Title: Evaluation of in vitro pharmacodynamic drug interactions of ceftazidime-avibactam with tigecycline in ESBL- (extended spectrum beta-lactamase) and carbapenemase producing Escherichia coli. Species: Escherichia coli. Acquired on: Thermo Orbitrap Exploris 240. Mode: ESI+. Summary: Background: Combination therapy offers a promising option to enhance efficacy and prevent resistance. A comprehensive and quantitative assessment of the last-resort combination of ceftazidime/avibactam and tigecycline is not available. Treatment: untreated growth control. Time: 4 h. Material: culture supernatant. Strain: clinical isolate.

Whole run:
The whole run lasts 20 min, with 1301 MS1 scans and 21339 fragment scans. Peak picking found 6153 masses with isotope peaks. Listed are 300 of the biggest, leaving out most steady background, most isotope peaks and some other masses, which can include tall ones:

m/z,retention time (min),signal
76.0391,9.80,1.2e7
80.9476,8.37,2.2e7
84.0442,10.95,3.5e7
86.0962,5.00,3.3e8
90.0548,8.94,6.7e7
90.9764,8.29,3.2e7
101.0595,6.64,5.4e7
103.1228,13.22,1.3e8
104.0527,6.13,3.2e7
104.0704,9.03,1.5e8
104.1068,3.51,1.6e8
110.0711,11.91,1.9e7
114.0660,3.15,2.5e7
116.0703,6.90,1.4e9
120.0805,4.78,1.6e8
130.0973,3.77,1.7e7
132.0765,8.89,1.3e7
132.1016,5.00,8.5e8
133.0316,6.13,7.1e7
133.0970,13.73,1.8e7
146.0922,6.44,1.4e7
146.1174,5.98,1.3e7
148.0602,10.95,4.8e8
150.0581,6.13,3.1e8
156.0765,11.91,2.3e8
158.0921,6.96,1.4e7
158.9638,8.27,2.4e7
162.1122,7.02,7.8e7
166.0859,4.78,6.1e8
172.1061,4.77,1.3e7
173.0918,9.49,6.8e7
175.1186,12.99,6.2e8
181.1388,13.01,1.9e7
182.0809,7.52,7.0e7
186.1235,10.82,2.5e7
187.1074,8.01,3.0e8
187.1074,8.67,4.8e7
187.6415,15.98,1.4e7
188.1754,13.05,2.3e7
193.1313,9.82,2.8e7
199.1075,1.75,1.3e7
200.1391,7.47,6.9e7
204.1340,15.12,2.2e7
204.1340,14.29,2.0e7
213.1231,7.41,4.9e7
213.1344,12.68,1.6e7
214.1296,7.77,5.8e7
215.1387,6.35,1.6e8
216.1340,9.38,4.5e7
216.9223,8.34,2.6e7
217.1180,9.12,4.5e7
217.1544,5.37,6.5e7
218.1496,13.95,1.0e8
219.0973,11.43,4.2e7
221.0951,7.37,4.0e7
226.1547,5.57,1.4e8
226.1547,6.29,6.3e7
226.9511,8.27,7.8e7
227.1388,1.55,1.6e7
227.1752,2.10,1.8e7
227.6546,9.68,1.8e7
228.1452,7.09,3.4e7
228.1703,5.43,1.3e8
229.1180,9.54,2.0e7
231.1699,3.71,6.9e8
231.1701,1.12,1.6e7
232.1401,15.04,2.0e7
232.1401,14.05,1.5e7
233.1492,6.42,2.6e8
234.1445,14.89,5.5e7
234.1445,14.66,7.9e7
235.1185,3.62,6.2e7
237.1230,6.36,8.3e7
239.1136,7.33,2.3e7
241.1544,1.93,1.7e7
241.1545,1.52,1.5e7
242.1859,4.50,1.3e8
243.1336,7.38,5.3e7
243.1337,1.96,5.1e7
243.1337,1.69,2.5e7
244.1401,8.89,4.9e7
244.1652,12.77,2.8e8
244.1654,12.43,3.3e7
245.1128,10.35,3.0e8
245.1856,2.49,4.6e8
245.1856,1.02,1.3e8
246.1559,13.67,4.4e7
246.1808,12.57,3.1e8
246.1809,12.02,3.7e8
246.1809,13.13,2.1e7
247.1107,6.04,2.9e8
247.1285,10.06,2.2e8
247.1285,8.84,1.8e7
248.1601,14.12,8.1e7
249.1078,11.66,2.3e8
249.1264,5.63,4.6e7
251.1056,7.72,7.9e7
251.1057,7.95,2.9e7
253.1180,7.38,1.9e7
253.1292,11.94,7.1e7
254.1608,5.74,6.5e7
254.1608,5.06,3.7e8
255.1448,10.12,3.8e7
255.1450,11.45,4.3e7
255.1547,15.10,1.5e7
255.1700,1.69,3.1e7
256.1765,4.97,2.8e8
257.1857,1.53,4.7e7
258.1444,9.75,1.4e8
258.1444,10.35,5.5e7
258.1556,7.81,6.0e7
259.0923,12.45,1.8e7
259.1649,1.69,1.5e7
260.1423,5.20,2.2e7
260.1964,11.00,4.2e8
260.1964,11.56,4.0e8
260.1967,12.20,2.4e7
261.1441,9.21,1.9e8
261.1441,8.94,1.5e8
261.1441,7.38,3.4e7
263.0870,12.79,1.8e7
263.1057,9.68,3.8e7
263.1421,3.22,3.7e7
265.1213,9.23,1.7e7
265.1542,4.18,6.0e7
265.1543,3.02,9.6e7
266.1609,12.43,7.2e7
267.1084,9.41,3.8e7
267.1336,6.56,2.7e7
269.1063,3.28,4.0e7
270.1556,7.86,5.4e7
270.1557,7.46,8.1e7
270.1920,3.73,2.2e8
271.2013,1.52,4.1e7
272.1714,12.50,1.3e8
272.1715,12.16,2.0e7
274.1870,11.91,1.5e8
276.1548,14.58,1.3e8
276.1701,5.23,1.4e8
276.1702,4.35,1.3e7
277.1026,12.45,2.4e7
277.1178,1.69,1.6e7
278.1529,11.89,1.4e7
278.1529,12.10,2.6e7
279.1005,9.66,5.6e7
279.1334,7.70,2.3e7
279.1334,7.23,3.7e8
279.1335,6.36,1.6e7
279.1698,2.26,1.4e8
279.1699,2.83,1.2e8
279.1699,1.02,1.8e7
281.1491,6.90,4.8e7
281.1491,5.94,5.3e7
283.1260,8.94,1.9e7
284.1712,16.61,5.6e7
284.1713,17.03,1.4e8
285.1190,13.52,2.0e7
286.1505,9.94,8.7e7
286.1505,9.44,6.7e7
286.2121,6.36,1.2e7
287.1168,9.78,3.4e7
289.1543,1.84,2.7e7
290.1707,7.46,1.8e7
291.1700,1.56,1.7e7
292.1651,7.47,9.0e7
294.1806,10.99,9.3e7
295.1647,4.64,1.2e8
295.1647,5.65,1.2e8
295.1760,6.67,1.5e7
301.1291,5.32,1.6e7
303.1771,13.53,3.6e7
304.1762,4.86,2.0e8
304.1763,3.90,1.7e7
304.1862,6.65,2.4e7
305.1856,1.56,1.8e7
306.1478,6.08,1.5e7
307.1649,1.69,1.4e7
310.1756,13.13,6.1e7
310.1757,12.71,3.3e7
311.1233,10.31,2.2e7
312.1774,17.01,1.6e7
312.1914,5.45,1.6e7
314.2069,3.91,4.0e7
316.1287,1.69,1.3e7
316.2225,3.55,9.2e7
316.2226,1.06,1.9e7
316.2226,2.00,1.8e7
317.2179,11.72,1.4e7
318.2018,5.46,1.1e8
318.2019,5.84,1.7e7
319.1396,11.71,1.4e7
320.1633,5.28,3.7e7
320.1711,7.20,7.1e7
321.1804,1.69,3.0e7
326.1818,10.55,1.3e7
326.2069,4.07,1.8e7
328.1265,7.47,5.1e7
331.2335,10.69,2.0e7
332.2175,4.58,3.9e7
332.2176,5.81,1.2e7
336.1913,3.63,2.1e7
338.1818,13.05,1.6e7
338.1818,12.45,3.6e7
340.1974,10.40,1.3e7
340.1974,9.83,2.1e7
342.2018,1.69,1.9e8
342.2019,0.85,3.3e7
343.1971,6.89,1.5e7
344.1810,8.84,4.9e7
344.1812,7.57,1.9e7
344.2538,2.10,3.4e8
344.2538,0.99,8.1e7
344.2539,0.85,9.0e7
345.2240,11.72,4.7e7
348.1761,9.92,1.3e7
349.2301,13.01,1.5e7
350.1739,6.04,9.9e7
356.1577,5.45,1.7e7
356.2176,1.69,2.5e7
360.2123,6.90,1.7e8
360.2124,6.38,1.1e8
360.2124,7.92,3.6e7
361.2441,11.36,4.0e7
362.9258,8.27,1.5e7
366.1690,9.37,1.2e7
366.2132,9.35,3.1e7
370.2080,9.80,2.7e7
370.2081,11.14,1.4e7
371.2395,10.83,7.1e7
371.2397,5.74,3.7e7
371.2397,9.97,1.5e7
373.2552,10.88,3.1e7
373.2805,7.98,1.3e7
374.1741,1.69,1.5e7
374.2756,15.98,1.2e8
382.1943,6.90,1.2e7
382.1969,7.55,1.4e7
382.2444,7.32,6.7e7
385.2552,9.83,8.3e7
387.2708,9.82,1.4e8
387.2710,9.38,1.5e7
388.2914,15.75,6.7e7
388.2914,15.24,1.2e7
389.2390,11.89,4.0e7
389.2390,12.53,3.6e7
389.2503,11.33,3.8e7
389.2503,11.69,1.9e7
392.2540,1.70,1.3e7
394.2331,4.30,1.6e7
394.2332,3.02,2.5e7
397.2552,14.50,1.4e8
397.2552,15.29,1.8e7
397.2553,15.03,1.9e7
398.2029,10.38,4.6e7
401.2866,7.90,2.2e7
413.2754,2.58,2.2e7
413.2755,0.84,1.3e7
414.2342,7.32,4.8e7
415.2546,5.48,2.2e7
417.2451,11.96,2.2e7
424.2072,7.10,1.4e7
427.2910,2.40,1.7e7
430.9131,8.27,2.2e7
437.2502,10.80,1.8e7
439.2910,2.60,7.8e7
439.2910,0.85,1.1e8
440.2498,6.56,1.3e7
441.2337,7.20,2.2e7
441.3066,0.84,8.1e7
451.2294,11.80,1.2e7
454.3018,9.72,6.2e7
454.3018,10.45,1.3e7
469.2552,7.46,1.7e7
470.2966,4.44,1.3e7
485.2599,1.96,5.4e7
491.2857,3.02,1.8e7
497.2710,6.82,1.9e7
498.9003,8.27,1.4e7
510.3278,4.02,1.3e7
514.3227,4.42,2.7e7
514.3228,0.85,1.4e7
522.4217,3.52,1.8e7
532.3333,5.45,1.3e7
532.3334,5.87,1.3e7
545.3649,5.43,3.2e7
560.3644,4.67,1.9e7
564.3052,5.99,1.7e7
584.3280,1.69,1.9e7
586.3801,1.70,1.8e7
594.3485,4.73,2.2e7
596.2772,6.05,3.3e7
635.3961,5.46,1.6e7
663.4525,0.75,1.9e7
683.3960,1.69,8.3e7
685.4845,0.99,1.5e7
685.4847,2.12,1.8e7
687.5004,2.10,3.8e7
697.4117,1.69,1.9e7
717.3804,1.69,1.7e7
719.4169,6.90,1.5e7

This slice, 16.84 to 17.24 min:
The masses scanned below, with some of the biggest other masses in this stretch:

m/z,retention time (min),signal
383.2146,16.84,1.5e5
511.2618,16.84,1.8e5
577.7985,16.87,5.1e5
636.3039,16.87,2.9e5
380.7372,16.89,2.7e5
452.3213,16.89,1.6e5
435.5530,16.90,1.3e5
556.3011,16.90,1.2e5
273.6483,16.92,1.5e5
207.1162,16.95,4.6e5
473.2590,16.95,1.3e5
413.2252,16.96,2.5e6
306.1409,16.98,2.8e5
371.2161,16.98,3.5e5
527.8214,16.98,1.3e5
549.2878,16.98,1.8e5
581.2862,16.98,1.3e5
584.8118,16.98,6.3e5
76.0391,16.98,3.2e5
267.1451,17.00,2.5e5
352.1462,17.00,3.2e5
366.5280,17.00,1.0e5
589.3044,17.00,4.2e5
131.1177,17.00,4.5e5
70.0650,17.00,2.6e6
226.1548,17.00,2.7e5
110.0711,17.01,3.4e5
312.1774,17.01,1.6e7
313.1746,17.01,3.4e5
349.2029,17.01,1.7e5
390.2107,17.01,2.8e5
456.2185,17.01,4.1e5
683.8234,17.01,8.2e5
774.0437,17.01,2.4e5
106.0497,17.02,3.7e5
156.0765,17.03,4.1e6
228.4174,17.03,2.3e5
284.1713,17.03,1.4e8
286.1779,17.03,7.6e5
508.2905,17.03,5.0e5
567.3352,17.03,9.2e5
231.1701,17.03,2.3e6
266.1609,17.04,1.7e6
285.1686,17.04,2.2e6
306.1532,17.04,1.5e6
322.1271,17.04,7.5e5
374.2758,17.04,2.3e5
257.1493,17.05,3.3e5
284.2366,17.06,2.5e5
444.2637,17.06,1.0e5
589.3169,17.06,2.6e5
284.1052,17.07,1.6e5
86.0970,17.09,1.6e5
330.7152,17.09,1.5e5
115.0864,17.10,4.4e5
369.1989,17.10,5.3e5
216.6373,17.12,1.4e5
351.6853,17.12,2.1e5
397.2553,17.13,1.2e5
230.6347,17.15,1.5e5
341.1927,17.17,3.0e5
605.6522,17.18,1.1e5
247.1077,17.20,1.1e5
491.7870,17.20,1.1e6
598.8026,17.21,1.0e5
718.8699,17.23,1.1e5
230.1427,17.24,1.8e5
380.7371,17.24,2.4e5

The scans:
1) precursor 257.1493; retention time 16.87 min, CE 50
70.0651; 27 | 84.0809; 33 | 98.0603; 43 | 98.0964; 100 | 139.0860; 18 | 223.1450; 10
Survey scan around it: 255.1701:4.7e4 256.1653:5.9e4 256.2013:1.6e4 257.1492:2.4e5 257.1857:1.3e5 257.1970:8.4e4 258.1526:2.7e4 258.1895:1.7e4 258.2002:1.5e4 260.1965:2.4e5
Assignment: Likely formula C12H20N2O4 ([M+H]+, ion C12H21N2O4+). Class: Carboxylic acids and derivatives.
Peak formulas, by exact mass: 139.0860 = C7H11N2O+; 98.0964 = C6H12N+; 98.0603 = C5H8NO+; 84.0809 = C5H10N+; 70.0651 = C4H8N+
Ranked candidates for C12H20N2O4 [M+H]+: CCC(C)C(NC(=O)CN1CCCC1=O)C(=O)O 0.10; CC(C)CC(NC(=O)C1CCCN1C=O)C(=O)O (in silico) 0.06; CCC(C)C(NC(=O)C1CCCN1C=O)C(=O)O (in silico) 0.05; CC(C)CC(NC(=O)CN1CCCC1=O)C(=O)O 0.03; not listed 0.76

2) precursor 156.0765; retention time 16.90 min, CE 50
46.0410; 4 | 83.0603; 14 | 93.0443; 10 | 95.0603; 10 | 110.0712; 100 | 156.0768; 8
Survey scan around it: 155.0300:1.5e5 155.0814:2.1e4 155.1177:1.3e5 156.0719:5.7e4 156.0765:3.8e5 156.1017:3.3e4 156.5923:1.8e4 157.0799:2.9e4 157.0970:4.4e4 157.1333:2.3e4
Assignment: Composition C6H10N3O2+; not identified further. Class: Carboxylic acids and derivatives. May be an in-source fragment.
Peak formulas, by exact mass: 156.0768 = C6H10N3O2+ precursor; 110.0712 = C5H8N3+ (CH2O2 lost); 95.0603 = C5H7N2+ (CH3NO2 lost); 93.0443 = C5H5N2+ (CH5NO2 lost); 83.0603 = C4H7N2+ (C2H3NO2 lost)

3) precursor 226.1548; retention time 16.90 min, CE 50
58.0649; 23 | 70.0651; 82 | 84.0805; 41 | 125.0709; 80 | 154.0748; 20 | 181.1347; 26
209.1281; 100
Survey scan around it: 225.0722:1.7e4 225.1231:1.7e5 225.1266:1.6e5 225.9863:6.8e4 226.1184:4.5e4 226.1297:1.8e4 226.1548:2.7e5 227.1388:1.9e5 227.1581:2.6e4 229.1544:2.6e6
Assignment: Likely formula C11H19N3O2 ([M+H]+, ion C11H20N3O2+). Class: Carboxylic acids and derivatives.
Peak formulas, by exact mass: 209.1281 = C11H17N2O2+ (NH3 lost); 125.0709 = C6H9N2O+; 84.0805 = C5H10N+; 70.0651 = C4H8N+; 58.0649 = C3H8N+

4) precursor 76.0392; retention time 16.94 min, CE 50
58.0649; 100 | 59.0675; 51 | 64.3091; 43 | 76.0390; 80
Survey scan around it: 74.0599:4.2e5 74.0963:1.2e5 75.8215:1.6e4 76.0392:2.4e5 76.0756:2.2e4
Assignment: Best ion formula, uncertain: C2H6NO2+.

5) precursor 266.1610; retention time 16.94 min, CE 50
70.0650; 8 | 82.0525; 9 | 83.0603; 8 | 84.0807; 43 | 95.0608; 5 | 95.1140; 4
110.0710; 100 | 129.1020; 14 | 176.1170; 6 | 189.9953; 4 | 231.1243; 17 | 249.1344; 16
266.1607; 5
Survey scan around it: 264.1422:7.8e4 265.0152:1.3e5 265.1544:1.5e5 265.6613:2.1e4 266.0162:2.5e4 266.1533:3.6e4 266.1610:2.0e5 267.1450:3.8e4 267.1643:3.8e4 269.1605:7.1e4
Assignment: Composition C12H20N5O2+; not identified further. Class: Carboxylic acids and derivatives.
Peak formulas, by exact mass: 266.1607 = C12H20N5O2+ precursor; 249.1344 = C12H17N4O2+ (NH3 lost); 231.1243 = C12H15N4O+ (H2O + NH3 lost); 176.1170 = C10H14N3+ (C2H6N2O2 lost); 129.1020 = C6H13N2O+; 110.0710 = C5H8N3+; 95.0608 = C5H7N2+; 84.0807 = C5H10N+; 83.0603 = C4H7N2+; 70.0650 = C4H8N+

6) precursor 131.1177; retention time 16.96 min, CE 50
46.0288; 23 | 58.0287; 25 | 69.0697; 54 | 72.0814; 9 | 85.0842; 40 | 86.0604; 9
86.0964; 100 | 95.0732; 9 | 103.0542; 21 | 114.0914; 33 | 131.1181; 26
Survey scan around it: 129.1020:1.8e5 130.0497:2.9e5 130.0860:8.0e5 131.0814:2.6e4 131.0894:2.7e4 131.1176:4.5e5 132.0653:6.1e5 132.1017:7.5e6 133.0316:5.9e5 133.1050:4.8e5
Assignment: Likely formula C6H14N2O ([M+H]+, ion C6H15N2O+). Class: Carboxylic acids and derivatives.
Peak formulas, by exact mass: 131.1181 = C6H15N2O+ precursor; 114.0914 = C6H12NO+ (NH3 lost); 86.0964 = C5H12N+ (CH3NO lost); 86.0604 = C4H8NO+ (C2H7N lost); 72.0814 = C4H10N+ (C2H5NO lost); 69.0697 = C5H9+ (CH6N2O lost); 58.0287 = C2H4NO+ (C4H11N lost); 46.0288 = CH4NO+ (C5H11N lost)
Ranked candidates for C6H14N2O [M+H]+: N-(5-aminopentyl)formamide, NCCCCCNC=O 0.45; not listed 0.55

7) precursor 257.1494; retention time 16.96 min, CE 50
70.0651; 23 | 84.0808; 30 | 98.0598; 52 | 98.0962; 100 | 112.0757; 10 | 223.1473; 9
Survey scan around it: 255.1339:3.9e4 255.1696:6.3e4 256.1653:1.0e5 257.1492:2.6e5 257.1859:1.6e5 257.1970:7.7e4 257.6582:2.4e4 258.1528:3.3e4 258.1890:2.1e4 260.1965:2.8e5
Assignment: Likely formula C12H20N2O4 ([M+H]+, ion C12H21N2O4+). Class: Carboxylic acids and derivatives.
Peak formulas, by exact mass: 112.0757 = C6H10NO+; 98.0962 = C6H12N+; 98.0598 = C5H8NO+; 84.0808 = C5H10N+; 70.0651 = C4H8N+
Ranked candidates for C12H20N2O4 [M+H]+: CCC(C)C(NC(=O)CN1CCCC1=O)C(=O)O 0.10; CC(C)CC(NC(=O)C1CCCN1C=O)C(=O)O (in silico) 0.06; CCC(C)C(NC(=O)C1CCCN1C=O)C(=O)O (in silico) 0.05; CC(C)CC(NC(=O)CN1CCCC1=O)C(=O)O 0.03; not listed 0.76

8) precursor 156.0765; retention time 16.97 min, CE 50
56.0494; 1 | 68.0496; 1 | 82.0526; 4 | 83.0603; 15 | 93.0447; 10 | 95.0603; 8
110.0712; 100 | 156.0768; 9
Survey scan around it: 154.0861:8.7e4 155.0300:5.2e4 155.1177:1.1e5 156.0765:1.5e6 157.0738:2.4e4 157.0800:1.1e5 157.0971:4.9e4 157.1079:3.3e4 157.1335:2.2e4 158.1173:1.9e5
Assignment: Putatively histidine (C6H9N3O2, [M+H]+): NC(Cc1cnc[nH]1)C(=O)O. Class: Organic acids and derivatives > Carboxylic acids and derivatives.
Peak formulas, by exact mass: 156.0768 = C6H10N3O2+ precursor; 110.0712 = C5H8N3+ histidine immonium; 95.0603 = C5H7N2+ (CH3NO2 lost); 93.0447 = C5H5N2+ (CH5NO2 lost); 83.0603 = C4H7N2+ (*Cc1cnc[nH]1); 68.0496 = C4H6N+ (C2H4N2O2 lost); 56.0494 = C3H6N+

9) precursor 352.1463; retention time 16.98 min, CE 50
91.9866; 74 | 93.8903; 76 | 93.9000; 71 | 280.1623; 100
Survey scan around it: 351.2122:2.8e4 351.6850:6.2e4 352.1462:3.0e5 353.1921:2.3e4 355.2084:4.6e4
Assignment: Tentatively Lomefloxacin, CCn1cc(C(=O)O)c(=O)c2cc(F)c(N3CCNC(C)C3)c(F)c21 or a related isomer (C17H19F2N3O3, [M+H]+). Much of the strong signal is not assigned to this ion.

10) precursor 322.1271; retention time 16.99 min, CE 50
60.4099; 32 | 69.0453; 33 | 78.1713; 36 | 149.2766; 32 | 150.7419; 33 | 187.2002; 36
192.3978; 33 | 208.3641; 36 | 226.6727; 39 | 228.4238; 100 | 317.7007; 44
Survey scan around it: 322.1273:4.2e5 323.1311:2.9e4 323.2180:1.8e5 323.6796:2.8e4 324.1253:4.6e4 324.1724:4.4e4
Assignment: Composition C12H21KN5O3+; not identified further. This ion alone may not settle the call. Much of the strong signal is not assigned to this ion.

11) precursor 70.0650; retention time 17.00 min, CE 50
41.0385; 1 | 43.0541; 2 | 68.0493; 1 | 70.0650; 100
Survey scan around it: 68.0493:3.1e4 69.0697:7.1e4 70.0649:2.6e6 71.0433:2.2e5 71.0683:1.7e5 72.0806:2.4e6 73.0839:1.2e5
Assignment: Composition C4H8N+; not identified further. May be an in-source fragment.
Peak formulas, by exact mass: 70.0650 = C4H8N+ precursor; 43.0541 = C3H7+ (HCN lost); 41.0385 = C3H5+ (CH3N lost)

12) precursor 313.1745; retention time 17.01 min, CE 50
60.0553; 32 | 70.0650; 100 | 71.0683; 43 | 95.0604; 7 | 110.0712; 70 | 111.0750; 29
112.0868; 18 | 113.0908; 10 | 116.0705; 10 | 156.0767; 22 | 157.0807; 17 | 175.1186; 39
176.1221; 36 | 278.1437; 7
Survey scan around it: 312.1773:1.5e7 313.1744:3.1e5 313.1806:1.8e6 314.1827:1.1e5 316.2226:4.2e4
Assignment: By mass alone: 116.0705 C5H10NO2+, 112.0868 C5H10N3+, 110.0712 C5H8N3+, 95.0604 C5H7N2+, 70.0650 C4H8N+. The spectrum may be mixed.

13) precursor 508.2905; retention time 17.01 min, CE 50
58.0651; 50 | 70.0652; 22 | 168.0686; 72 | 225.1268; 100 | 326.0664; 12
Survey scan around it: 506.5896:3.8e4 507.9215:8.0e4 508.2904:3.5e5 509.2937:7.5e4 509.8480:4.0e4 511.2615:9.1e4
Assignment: Formula candidates: C28H46NO3S2+ 0.10. By mass alone: 70.0652 C4H8N+, 58.0651 C3H8N+.

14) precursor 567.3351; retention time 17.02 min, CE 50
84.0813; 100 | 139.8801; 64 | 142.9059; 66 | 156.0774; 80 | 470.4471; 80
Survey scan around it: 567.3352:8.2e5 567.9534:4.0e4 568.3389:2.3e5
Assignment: Best ion formula, uncertain: C24H43N10O6+. This ion alone may not settle the call. Much of the strong signal is not assigned to this ion.

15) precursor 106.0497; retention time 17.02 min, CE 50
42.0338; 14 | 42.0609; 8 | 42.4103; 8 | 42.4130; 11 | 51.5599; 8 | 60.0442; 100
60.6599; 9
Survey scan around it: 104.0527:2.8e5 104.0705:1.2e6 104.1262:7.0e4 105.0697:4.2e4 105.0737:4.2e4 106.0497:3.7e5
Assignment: Likely formula C3H7NO3 ([M+H]+, ion C3H8NO3+). Class: Carboxylic acids and derivatives.
Peak formulas, by exact mass: 60.0442 = C2H6NO+ (CH2O2 lost); 42.0338 = C2H4N+ (CH2O2 + H2O lost)
Ranked candidates for C3H7NO3 [M+H]+: SERINE, NC(CO)C(=O)O 0.34; not listed 0.66

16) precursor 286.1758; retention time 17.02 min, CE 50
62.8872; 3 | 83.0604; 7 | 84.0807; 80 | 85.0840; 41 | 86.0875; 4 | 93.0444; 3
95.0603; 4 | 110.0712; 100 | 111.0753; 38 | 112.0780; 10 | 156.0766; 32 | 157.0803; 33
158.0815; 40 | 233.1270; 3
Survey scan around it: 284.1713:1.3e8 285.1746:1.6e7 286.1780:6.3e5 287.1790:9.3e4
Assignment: By mass alone: 156.0766 C6H10N3O2+, 110.0712 C5H8N3+, 84.0807 C5H10N+, 83.0604 C4H7N2+.

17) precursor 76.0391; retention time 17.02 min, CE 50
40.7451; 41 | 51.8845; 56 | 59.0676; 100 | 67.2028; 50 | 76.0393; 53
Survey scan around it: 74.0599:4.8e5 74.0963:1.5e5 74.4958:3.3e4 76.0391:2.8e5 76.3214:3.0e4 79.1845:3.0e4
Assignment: Best ion formula, uncertain: C2H6NO2+. A better scan would help confirm this. Much of the strong signal is not assigned to this ion.

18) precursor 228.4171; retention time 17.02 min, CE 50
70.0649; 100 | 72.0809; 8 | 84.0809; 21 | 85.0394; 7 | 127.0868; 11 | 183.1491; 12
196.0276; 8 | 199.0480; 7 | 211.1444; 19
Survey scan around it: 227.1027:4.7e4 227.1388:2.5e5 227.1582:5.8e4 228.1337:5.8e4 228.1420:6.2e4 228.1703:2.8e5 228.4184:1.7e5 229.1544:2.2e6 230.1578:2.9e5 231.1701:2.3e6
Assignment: Unassigned. The spectrum may be mixed.

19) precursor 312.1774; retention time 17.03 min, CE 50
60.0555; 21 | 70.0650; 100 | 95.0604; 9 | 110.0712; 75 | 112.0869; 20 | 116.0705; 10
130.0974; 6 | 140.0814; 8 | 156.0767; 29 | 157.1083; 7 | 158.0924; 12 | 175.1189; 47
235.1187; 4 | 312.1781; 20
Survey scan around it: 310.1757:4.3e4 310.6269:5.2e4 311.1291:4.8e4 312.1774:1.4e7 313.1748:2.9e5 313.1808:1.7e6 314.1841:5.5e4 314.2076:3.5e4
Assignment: Tentatively arginylhistidine, N=C(N)NCCCC(N)C(=O)NC(Cc1cnc[nH]1)C(=O)O or a related isomer (C12H21N7O3, [M+H]+). Class: Carboxylic acids and derivatives.
Peak formulas, by exact mass: 312.1781 = C12H22N7O3+ precursor; 235.1187 = C11H15N4O2+ (CH7N3O lost); 175.1189 = C6H15N4O2+; 158.0924 = C6H12N3O2+; 157.1083 = C6H13N4O+; 156.0767 = C6H10N3O2+; 140.0814 = C6H10N3O+; 130.0974 = C5H12N3O+; 116.0705 = C5H10NO2+; 112.0869 = C5H10N3+; 110.0712 = C5H8N3+; 95.0604 = C5H7N2+; 70.0650 = C4H8N+
Ranked candidates for C12H21N7O3 [M+H]+: arginylhistidine, N=C(N)NCCCC(N)C(=O)NC(Cc1cnc[nH]1)C(=O)O 0.32; histidylarginine, NC(N)=NCCCC(NC(=O)C(N)Cc1cnc[nH]1)C(=O)O 0.05; not listed 0.63

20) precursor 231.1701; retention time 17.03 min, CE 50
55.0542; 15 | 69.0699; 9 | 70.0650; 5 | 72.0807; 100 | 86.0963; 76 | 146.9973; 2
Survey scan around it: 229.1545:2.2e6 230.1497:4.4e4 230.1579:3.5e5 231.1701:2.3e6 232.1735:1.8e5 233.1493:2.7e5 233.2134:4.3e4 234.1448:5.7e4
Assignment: Tentatively ValylIsoleucine, CCC(C)C(NC(=O)C(N)C(C)C)C(=O)O or a related isomer (C11H22N2O3, [M+H]+). Class: Carboxylic acids and derivatives.
Peak formulas, by exact mass: 86.0963 = C5H12N+; 72.0807 = C4H10N+; 70.0650 = C4H8N+; 69.0699 = C5H9+; 55.0542 = C4H7+

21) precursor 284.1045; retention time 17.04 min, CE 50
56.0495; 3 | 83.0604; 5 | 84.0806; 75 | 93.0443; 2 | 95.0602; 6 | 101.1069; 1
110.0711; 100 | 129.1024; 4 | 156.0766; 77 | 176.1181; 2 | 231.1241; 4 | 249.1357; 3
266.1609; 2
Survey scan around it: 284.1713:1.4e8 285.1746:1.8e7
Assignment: By mass alone: 156.0766 C6H10N3O2+, 110.0711 C5H8N3+, 95.0602 C5H7N2+, 84.0806 C5H10N+. The spectrum may be mixed.

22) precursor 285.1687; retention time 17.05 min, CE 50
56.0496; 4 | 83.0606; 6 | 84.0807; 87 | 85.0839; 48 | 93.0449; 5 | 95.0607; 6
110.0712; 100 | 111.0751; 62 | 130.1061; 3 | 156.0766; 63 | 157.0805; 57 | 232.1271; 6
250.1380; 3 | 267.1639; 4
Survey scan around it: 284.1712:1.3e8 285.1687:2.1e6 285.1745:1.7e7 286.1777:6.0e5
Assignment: By mass alone: 156.0766 C6H10N3O2+, 110.0712 C5H8N3+, 95.0607 C5H7N2+, 84.0807 C5H10N+, 83.0606 C4H7N2+. The spectrum may be mixed.

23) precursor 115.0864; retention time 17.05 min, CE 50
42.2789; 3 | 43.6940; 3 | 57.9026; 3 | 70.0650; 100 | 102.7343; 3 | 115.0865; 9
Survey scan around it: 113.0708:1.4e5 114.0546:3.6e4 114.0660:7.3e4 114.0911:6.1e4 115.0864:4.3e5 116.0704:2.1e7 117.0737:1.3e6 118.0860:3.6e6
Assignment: Composition C5H11N2O+; not identified further. Class: Carboxylic acids and derivatives. A better scan would help confirm this.
Peak formulas, by exact mass: 115.0865 = C5H11N2O+ precursor; 70.0650 = C4H8N+ (CH3NO lost)

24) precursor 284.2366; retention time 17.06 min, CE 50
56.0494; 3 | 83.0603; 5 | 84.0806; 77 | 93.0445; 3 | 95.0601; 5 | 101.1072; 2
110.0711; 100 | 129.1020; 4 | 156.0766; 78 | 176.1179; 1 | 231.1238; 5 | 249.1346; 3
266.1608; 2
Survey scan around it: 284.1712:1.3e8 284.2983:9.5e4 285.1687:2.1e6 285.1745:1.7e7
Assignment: By mass alone: 84.0806 C5H10N+. The spectrum may be mixed.

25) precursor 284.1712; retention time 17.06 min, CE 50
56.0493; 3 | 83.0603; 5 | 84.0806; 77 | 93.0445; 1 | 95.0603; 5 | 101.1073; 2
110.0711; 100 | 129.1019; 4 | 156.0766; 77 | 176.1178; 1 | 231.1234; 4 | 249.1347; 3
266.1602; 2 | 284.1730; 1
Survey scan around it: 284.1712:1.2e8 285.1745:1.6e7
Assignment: Comes out with scan 10, and the two masses fit one molecule, C12H21N5O3, as [M+K]+ there and [M+H]+ here. Likely lysylhistidine, NCCCCC(N)C(=O)NC(Cc1cnc[nH]1)C(=O)O or a close isomer (C12H21N5O3, [M+H]+). Class: Carboxylic acids and derivatives.
Peak formulas, by exact mass: 284.1730 = C12H22N5O3+ precursor; 231.1234 = C12H15N4O+ (2 H2O + NH3 lost); 156.0766 = C6H10N3O2+; 129.1019 = C6H13N2O+; 110.0711 = C5H8N3+; 95.0603 = C5H7N2+; 84.0806 = C5H10N+; 83.0603 = C4H7N2+

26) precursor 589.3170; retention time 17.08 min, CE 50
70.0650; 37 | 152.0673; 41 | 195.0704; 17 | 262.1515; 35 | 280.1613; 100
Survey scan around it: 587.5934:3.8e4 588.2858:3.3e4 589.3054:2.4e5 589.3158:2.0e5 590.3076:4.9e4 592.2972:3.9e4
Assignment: Likely formula C12H21N5O3 ([2M+Na]+, ion C24H42N10NaO6+). Class: Carboxylic acids and derivatives. This ion alone may not settle the call.
Peak formulas, by exact mass: 280.1613 = C9H22N5O5+; 70.0650 = C4H8N+

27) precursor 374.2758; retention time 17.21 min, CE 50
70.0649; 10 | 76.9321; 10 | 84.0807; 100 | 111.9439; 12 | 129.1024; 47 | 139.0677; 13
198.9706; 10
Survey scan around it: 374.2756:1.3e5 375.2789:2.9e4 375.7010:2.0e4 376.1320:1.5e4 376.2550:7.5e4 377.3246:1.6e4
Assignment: Likely formula C17H35N5O4 ([M+H]+, ion C17H36N5O4+).
Peak formulas, by exact mass: 129.1024 = C6H13N2O+; 84.0807 = C5H10N+; 70.0649 = C4H8N+
Ranked candidates for C17H35N5O4 [M+H]+: Lys-Lys-Val, CC(C)C(NC(=O)C(CCCCN)NC(=O)C(N)CCCCN)C(=O)O 0.21; lysylvalyllysine, CC(C)C(NC(=O)C(N)CCCCN)C(=O)NC(CCCCN)C(=O)O 0.09; not listed 0.70

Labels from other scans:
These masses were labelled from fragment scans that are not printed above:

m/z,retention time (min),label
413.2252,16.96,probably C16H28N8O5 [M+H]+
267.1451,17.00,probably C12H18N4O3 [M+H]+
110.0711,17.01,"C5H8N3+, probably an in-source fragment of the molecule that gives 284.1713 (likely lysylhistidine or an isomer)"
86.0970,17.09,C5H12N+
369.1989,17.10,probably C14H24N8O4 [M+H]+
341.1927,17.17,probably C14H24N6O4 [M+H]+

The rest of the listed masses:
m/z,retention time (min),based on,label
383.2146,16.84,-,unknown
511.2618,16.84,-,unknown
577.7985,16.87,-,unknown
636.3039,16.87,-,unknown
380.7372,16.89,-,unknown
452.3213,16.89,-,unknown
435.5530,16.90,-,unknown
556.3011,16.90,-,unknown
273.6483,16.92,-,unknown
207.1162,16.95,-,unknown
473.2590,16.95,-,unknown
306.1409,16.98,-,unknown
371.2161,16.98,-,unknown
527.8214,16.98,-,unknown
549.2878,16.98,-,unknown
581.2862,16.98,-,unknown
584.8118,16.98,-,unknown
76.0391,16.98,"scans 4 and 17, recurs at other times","tentatively C2H6NO2+ (perhaps background, or a peak's tail)"
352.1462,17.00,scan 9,"tentatively Lomefloxacin or an isomer, C17H19F2N3O3 [M+H]+ (the spectrum may be mixed)"
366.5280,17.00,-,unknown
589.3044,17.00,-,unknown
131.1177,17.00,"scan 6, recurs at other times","probably C6H14N2O [M+H]+ (perhaps background, or a peak's tail)"
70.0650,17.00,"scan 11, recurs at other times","C4H8N+ (perhaps background, or a peak's tail)"
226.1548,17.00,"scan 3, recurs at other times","probably C11H19N3O2 [M+H]+ (perhaps background, or a peak's tail)"
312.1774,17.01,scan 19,"tentatively arginylhistidine or an isomer, C12H21N7O3 [M+H]+"
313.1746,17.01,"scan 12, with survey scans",probably an isotope peak of 312.1774
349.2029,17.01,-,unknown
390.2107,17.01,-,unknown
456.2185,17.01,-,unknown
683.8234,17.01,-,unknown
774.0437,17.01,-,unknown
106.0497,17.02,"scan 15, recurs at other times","probably C3H7NO3 [M+H]+ (perhaps background, or a peak's tail)"
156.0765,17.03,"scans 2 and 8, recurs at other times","putatively histidine, C6H9N3O2 [M+H]+ (perhaps background, or a peak's tail)"
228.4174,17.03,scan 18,unknown
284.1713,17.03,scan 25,"likely lysylhistidine or an isomer, C12H21N5O3 [M+H]+"
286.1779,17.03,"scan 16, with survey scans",probably an isotope peak of 284.1713
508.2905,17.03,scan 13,unknown
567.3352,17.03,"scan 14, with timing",probably [2M+H]+ of the molecule that gives 589.3169 (C12H21N5O3)
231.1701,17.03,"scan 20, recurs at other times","tentatively ValylIsoleucine or an isomer, C11H22N2O3 [M+H]+ (perhaps background, or a peak's tail)"
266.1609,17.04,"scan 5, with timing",probably [M+H-H2O]+ of the molecule that gives 284.1713 (likely lysylhistidine or an isomer)
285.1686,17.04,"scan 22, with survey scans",probably an isotope peak of 284.1713
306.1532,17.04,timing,probably [M+Na]+ of the molecule that gives 284.1713 (likely lysylhistidine or an isomer)
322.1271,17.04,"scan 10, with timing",probably [M+K]+ of the molecule that gives 284.1713 (likely lysylhistidine or an isomer)
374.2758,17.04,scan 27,probably C17H35N5O4 [M+H]+
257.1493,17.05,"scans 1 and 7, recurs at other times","probably C12H20N2O4 [M+H]+ (perhaps background, or a peak's tail)"
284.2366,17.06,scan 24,unknown
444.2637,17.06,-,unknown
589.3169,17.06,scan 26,probably C12H21N5O3 [2M+Na]+
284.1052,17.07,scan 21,unknown
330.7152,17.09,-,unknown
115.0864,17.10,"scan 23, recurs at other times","probably C5H11N2O+ (perhaps background, or a peak's tail)"
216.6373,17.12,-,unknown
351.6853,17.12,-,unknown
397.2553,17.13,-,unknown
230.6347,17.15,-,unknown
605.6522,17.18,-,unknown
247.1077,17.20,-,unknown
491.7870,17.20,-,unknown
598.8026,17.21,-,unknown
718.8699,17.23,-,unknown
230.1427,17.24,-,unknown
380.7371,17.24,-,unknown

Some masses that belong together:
- At 17.03 min, 5 masses probably come from one molecule, likely lysylhistidine or an isomer (C12H21N5O3): 284.1713 [M+H]+, 306.1532 [M+Na]+, 322.1271 [M+K]+, 266.1609 [M+H-H2O]+ and 110.0711 fragment.
- At 17.06 min, 2 masses probably come from one molecule, C12H21N5O3: 589.3169 [2M+Na]+ and 567.3352 [2M+H]+.